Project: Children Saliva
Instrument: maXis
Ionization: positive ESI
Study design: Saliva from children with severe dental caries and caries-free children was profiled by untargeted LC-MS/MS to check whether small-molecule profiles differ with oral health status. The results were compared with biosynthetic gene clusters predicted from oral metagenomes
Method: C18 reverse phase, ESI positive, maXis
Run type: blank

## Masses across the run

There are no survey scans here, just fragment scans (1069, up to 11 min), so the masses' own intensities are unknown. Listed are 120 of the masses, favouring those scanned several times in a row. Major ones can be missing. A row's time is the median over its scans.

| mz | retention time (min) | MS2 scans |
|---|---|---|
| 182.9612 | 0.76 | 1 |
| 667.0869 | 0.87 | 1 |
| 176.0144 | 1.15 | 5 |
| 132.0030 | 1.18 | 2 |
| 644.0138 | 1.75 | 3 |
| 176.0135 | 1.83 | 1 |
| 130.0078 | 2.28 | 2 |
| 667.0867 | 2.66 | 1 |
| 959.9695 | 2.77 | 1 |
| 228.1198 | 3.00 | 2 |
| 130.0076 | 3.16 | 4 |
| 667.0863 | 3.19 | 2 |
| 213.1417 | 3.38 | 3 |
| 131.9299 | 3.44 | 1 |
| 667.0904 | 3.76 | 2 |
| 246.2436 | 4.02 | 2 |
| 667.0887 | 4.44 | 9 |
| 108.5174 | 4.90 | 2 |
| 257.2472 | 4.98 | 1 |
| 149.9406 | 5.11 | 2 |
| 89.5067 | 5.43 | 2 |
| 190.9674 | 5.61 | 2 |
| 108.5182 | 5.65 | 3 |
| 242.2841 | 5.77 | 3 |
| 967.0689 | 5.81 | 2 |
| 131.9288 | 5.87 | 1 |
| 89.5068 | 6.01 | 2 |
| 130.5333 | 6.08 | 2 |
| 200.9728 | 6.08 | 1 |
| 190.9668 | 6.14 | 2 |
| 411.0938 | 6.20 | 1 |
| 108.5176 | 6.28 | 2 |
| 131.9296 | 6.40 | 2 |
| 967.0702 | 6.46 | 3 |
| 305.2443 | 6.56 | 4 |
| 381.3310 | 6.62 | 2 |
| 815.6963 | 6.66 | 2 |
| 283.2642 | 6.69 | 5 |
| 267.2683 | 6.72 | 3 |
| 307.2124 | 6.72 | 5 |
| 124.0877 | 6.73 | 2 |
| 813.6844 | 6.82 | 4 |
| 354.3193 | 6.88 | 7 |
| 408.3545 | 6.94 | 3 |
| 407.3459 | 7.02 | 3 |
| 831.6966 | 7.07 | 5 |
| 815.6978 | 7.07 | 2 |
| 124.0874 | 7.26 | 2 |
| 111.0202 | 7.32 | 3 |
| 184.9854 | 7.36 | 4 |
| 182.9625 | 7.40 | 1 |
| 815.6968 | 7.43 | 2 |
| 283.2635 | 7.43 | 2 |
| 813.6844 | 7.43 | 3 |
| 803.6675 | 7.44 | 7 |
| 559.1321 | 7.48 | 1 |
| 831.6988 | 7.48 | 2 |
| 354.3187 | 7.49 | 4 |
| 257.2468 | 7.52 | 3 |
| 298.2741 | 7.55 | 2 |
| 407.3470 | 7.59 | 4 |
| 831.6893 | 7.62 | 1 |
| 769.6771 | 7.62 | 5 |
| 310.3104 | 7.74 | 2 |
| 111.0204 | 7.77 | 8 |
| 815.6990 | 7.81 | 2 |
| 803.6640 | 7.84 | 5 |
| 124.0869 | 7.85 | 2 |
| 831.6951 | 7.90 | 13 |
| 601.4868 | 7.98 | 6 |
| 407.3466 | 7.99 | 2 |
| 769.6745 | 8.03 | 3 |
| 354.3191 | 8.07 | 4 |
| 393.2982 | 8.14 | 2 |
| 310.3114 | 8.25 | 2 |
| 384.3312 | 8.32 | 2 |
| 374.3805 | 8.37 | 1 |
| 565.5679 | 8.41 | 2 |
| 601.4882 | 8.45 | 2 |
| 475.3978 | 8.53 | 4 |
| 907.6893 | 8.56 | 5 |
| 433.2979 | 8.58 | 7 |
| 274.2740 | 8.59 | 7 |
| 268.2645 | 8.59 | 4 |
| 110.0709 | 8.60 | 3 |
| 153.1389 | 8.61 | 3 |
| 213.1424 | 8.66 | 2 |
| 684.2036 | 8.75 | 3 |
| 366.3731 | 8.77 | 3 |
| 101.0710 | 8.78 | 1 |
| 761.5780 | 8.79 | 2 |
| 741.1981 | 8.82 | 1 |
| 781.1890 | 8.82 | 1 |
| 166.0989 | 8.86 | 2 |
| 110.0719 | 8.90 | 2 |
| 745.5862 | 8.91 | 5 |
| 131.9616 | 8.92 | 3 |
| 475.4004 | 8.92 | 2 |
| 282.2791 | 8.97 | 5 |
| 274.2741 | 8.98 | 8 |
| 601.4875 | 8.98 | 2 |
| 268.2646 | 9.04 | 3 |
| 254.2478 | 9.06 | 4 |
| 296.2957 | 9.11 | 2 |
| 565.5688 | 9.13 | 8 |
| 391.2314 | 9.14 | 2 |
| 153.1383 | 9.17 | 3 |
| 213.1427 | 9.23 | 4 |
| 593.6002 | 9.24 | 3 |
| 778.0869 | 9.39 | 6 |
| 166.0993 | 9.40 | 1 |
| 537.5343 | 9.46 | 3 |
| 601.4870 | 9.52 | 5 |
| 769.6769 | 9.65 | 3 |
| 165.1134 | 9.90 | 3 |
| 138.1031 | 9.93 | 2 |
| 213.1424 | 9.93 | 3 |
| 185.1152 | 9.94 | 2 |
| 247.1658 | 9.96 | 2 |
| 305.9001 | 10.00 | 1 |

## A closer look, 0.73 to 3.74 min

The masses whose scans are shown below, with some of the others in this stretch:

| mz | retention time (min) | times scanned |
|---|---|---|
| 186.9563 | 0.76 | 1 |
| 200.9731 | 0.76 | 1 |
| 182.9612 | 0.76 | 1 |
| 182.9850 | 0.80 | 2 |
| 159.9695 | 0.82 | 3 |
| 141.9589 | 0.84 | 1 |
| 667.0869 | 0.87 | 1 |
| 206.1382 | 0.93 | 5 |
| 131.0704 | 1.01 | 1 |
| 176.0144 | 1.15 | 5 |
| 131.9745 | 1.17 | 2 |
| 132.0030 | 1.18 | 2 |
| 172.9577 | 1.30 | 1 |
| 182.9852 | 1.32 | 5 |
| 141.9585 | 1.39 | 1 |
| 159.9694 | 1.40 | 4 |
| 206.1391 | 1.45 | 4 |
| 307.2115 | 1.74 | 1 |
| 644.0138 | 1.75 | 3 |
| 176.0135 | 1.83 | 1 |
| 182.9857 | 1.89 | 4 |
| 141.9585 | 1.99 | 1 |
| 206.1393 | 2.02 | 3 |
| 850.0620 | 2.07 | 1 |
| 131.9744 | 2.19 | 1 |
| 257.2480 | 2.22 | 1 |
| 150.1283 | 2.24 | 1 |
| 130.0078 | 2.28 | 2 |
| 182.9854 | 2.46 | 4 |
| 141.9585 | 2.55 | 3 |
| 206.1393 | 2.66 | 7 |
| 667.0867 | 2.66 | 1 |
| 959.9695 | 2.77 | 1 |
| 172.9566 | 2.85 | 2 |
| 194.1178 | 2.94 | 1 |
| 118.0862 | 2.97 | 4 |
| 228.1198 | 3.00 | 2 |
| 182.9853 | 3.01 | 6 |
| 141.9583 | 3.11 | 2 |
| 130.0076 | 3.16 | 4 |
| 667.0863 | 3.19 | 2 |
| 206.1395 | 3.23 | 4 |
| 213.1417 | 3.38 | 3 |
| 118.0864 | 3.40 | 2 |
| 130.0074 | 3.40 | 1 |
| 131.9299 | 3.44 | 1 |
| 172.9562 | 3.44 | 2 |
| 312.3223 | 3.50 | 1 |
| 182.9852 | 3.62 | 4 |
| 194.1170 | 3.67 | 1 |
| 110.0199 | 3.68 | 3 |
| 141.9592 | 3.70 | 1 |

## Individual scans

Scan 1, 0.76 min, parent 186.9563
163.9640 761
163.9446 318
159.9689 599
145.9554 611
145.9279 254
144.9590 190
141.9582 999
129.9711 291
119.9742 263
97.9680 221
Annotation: Reads as inorganic or metal-containing ion. Estimated probability 0.80.

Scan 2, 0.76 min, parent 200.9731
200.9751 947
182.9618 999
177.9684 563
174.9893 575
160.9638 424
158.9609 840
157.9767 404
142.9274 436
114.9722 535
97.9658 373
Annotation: Mass differences fit H2O to 182.9618, C3H2O3 to 114.9722.

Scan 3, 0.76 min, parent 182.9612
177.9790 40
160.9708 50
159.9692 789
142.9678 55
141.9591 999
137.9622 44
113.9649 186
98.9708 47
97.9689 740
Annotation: Reads as inorganic or metal-containing ion. Estimated probability 0.80.

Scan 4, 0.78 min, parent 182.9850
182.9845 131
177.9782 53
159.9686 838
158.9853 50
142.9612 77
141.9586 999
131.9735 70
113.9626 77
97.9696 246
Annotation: Reads as inorganic or metal-containing ion. Estimated probability 0.80.

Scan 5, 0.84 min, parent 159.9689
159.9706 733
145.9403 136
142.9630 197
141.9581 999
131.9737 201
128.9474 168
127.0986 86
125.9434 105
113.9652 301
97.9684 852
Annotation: Reads as inorganic or metal-containing ion. Estimated probability 0.80.

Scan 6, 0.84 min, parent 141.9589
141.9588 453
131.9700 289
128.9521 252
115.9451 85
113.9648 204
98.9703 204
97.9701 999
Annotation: Reads as inorganic or metal-containing ion. Estimated probability 0.80.

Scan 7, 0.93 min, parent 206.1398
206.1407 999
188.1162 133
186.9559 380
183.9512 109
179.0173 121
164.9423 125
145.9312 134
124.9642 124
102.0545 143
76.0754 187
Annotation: No annotation.

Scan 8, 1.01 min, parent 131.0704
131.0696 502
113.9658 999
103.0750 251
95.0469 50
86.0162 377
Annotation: Ion C6H11O3+, likely [M+H]+ of C6H10O3; structure open. Some main peaks are unassigned, so the spectrum may be mixed.

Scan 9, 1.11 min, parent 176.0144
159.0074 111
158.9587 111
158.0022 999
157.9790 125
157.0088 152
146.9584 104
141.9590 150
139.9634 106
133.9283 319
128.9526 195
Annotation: Reads as inorganic or metal-containing ion. A better scan would help confirm this. Estimated probability 0.77.

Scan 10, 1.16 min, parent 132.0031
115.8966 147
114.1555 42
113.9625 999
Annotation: Reads as inorganic or metal-containing ion. A better scan would help confirm this. Estimated probability 0.78.

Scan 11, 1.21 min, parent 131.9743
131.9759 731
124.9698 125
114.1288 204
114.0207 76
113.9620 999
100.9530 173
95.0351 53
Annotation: Best ion formula, uncertain: C3H2NO3S+. A better scan would help confirm this.

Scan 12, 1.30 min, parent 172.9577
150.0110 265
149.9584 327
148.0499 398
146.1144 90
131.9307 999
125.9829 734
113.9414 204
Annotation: Reads as inorganic or metal-containing ion. A better scan would help confirm this. Estimated probability 0.64.

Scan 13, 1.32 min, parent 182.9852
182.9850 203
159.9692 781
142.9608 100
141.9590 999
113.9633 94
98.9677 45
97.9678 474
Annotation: Reads as inorganic or metal-containing ion. Estimated probability 0.80.

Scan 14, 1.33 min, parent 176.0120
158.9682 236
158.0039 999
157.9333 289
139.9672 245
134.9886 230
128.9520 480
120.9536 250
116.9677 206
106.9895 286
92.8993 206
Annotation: Likely iron adduct ion: FeC5H12O3+. A better scan would help confirm this. Estimated probability 0.66.

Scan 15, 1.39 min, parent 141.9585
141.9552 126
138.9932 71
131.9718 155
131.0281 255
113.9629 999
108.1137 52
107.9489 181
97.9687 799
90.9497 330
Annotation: Reads as inorganic or metal-containing ion. Estimated probability 0.80.

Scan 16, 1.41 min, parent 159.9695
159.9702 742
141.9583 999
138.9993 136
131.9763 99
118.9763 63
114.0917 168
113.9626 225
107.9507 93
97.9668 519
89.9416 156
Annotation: Reads as inorganic or metal-containing ion. Estimated probability 0.80.

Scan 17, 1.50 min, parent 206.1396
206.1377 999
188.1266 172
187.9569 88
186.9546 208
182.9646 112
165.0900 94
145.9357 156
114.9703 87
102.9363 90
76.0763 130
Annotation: Best ion formula, uncertain: C9H20NO4+.

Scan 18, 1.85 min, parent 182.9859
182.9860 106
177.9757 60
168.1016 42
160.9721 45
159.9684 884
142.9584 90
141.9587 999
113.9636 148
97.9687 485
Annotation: Reads as inorganic or metal-containing ion. Estimated probability 0.80.

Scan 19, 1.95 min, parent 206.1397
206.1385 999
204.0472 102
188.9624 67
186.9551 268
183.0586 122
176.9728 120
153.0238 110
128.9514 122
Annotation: Best ion formula, uncertain: C9H20NO4+. A better scan would help confirm this.

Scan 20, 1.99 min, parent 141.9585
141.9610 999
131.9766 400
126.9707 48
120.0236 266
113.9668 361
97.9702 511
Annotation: Reads as inorganic or metal-containing ion. A better scan would help confirm this. Estimated probability 0.61.

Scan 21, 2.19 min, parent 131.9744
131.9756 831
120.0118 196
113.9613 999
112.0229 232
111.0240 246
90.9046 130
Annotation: Best ion formula, uncertain: C3H2NO3S+. A better scan would help confirm this.

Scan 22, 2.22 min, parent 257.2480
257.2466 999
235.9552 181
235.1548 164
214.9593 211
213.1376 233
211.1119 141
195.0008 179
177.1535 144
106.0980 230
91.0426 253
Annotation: Best ion formula, uncertain: C16H33O2+. Some main peaks are unassigned, so the spectrum may be mixed.

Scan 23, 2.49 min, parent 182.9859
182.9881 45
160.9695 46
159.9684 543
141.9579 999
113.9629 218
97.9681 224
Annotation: Reads as inorganic or metal-containing ion. Estimated probability 0.80.

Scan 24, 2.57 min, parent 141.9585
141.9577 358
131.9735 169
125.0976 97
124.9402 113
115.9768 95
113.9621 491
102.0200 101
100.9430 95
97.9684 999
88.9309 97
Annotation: Reads as inorganic or metal-containing ion. Estimated probability 0.80.

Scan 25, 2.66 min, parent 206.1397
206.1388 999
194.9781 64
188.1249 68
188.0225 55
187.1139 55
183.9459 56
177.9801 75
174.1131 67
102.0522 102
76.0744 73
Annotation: Best ion formula, uncertain: C9H20NO4+.

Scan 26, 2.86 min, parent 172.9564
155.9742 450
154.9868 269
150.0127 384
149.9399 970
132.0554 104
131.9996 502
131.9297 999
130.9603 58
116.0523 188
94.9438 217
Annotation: Reads as inorganic or metal-containing ion. Estimated probability 0.80.

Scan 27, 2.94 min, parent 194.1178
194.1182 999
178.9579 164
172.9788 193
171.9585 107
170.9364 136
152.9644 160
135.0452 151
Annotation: Best ion formula, uncertain: C11H16NO2+.

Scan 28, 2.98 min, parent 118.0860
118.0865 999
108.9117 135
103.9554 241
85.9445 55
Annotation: Best ion formula, uncertain: C5H12NO2+.

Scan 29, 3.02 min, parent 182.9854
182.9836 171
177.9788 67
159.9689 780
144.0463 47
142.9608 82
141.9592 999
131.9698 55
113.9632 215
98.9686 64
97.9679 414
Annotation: Reads as inorganic or metal-containing ion. Estimated probability 0.80.

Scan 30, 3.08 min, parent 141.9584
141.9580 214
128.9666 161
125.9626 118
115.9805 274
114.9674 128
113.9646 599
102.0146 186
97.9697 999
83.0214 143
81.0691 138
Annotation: Reads as inorganic or metal-containing ion. Estimated probability 0.80.

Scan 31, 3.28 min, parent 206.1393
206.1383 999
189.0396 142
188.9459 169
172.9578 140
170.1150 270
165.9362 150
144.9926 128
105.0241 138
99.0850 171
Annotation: The ion is C9H20NO4+. A better scan would help confirm this.

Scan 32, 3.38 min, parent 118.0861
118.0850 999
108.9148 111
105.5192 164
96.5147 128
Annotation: Best ion formula, uncertain: C5H12NO2+. A better scan would help confirm this.

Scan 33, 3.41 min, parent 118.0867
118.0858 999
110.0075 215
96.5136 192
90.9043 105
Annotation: Best ion formula, uncertain: C5H12NO2+. A better scan would help confirm this.

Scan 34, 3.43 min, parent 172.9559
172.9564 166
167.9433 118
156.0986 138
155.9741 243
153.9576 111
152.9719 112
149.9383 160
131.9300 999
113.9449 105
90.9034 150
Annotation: Reads as inorganic or metal-containing ion. A better scan would help confirm this. Estimated probability 0.78.

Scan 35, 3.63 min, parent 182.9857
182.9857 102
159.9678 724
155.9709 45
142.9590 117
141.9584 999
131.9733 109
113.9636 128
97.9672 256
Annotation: Reads as inorganic or metal-containing ion. Estimated probability 0.80.

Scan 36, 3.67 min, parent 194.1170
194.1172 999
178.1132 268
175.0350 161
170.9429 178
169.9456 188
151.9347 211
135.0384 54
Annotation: Best ion formula, uncertain: C11H16NO2+. A better scan would help confirm this. Some main peaks are unassigned, so the spectrum may be mixed.

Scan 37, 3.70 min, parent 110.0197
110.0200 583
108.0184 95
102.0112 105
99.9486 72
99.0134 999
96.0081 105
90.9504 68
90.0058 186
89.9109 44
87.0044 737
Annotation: Reads as inorganic or metal-containing ion. A better scan would help confirm this. Estimated probability 0.80.

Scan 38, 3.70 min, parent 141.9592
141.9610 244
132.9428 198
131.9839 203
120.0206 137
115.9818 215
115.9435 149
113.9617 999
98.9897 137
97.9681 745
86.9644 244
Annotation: Best ion formula, uncertain: C4NO3S+. Another ion of the same compound would help confirm this.

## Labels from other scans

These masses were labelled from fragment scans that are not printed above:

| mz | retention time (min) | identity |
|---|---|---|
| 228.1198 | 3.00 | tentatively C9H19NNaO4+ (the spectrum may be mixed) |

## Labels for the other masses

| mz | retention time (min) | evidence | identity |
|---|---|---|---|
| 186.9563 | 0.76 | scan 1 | probably an inorganic or metal-containing ion |
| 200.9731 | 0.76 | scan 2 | no label |
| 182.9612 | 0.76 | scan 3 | probably an inorganic or metal-containing ion |
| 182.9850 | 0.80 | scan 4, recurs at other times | probably an inorganic or metal-containing ion (perhaps background, or a peak's tail) |
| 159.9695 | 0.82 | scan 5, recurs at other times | probably an inorganic or metal-containing ion (perhaps background, or a peak's tail) |
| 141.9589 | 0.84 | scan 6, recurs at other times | probably an inorganic or metal-containing ion (perhaps background, or a peak's tail) |
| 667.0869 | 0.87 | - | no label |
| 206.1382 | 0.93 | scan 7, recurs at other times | no label (perhaps background, or a peak's tail) |
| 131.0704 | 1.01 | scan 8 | probably C6H10O3 [M+H]+ (the spectrum may be mixed) |
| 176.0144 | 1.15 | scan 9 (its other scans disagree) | probably an inorganic or metal-containing ion |
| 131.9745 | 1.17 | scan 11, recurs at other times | tentatively C3H2NO3S+ (perhaps background, or a peak's tail) |
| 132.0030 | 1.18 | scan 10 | probably an inorganic or metal-containing ion |
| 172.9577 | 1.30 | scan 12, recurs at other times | probably an inorganic or metal-containing ion (perhaps background, or a peak's tail) |
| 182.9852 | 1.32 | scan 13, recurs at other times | probably an inorganic or metal-containing ion (perhaps background, or a peak's tail) |
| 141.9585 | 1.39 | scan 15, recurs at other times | probably an inorganic or metal-containing ion (perhaps background, or a peak's tail) |
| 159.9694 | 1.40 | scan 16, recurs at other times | probably an inorganic or metal-containing ion (perhaps background, or a peak's tail) |
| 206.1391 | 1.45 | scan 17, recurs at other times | tentatively C9H20NO4+ (perhaps background, or a peak's tail) |
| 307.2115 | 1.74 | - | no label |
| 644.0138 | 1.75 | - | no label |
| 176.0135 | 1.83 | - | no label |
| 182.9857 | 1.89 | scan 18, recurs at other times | probably an inorganic or metal-containing ion (perhaps background, or a peak's tail) |
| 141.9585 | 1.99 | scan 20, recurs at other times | probably an inorganic or metal-containing ion (perhaps background, or a peak's tail) |
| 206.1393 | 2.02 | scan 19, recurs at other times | tentatively C9H20NO4+ (perhaps background, or a peak's tail) |
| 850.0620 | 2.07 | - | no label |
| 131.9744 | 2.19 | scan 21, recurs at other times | tentatively C3H2NO3S+ (perhaps background, or a peak's tail) |
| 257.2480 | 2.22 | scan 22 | tentatively C16H33O2+ (the spectrum may be mixed) |
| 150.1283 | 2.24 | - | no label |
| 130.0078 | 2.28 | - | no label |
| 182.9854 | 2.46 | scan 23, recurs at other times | probably an inorganic or metal-containing ion (perhaps background, or a peak's tail) |
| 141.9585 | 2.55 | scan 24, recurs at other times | probably an inorganic or metal-containing ion (perhaps background, or a peak's tail) |
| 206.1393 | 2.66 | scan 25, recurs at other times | tentatively C9H20NO4+ (perhaps background, or a peak's tail) |
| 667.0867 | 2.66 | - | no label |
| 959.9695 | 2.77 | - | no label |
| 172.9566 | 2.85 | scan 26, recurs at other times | probably an inorganic or metal-containing ion (perhaps background, or a peak's tail) |
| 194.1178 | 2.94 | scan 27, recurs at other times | tentatively C11H16NO2+ (perhaps background, or a peak's tail) |
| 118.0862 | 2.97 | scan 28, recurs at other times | tentatively C5H12NO2+ (perhaps background, or a peak's tail) |
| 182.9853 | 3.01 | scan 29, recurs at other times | probably an inorganic or metal-containing ion (perhaps background, or a peak's tail) |
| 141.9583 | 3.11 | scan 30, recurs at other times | probably an inorganic or metal-containing ion (perhaps background, or a peak's tail) |
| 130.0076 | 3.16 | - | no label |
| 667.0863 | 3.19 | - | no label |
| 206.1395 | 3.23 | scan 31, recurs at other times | probably C9H20NO4+ (perhaps background, or a peak's tail) |
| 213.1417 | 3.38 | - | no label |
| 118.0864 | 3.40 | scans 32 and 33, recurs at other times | tentatively C5H12NO2+ (perhaps background, or a peak's tail) |
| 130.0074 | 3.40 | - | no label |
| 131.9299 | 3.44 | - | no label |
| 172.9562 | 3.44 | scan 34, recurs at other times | probably an inorganic or metal-containing ion (perhaps background, or a peak's tail) |
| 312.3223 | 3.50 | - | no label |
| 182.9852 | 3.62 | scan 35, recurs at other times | probably an inorganic or metal-containing ion (perhaps background, or a peak's tail) |
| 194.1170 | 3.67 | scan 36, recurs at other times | tentatively C11H16NO2+ (the spectrum may be mixed) (perhaps background, or a peak's tail) |
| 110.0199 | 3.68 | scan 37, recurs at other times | probably an inorganic or metal-containing ion (perhaps background, or a peak's tail) |
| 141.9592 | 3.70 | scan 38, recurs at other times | tentatively C4NO3S+ (perhaps background, or a peak's tail) |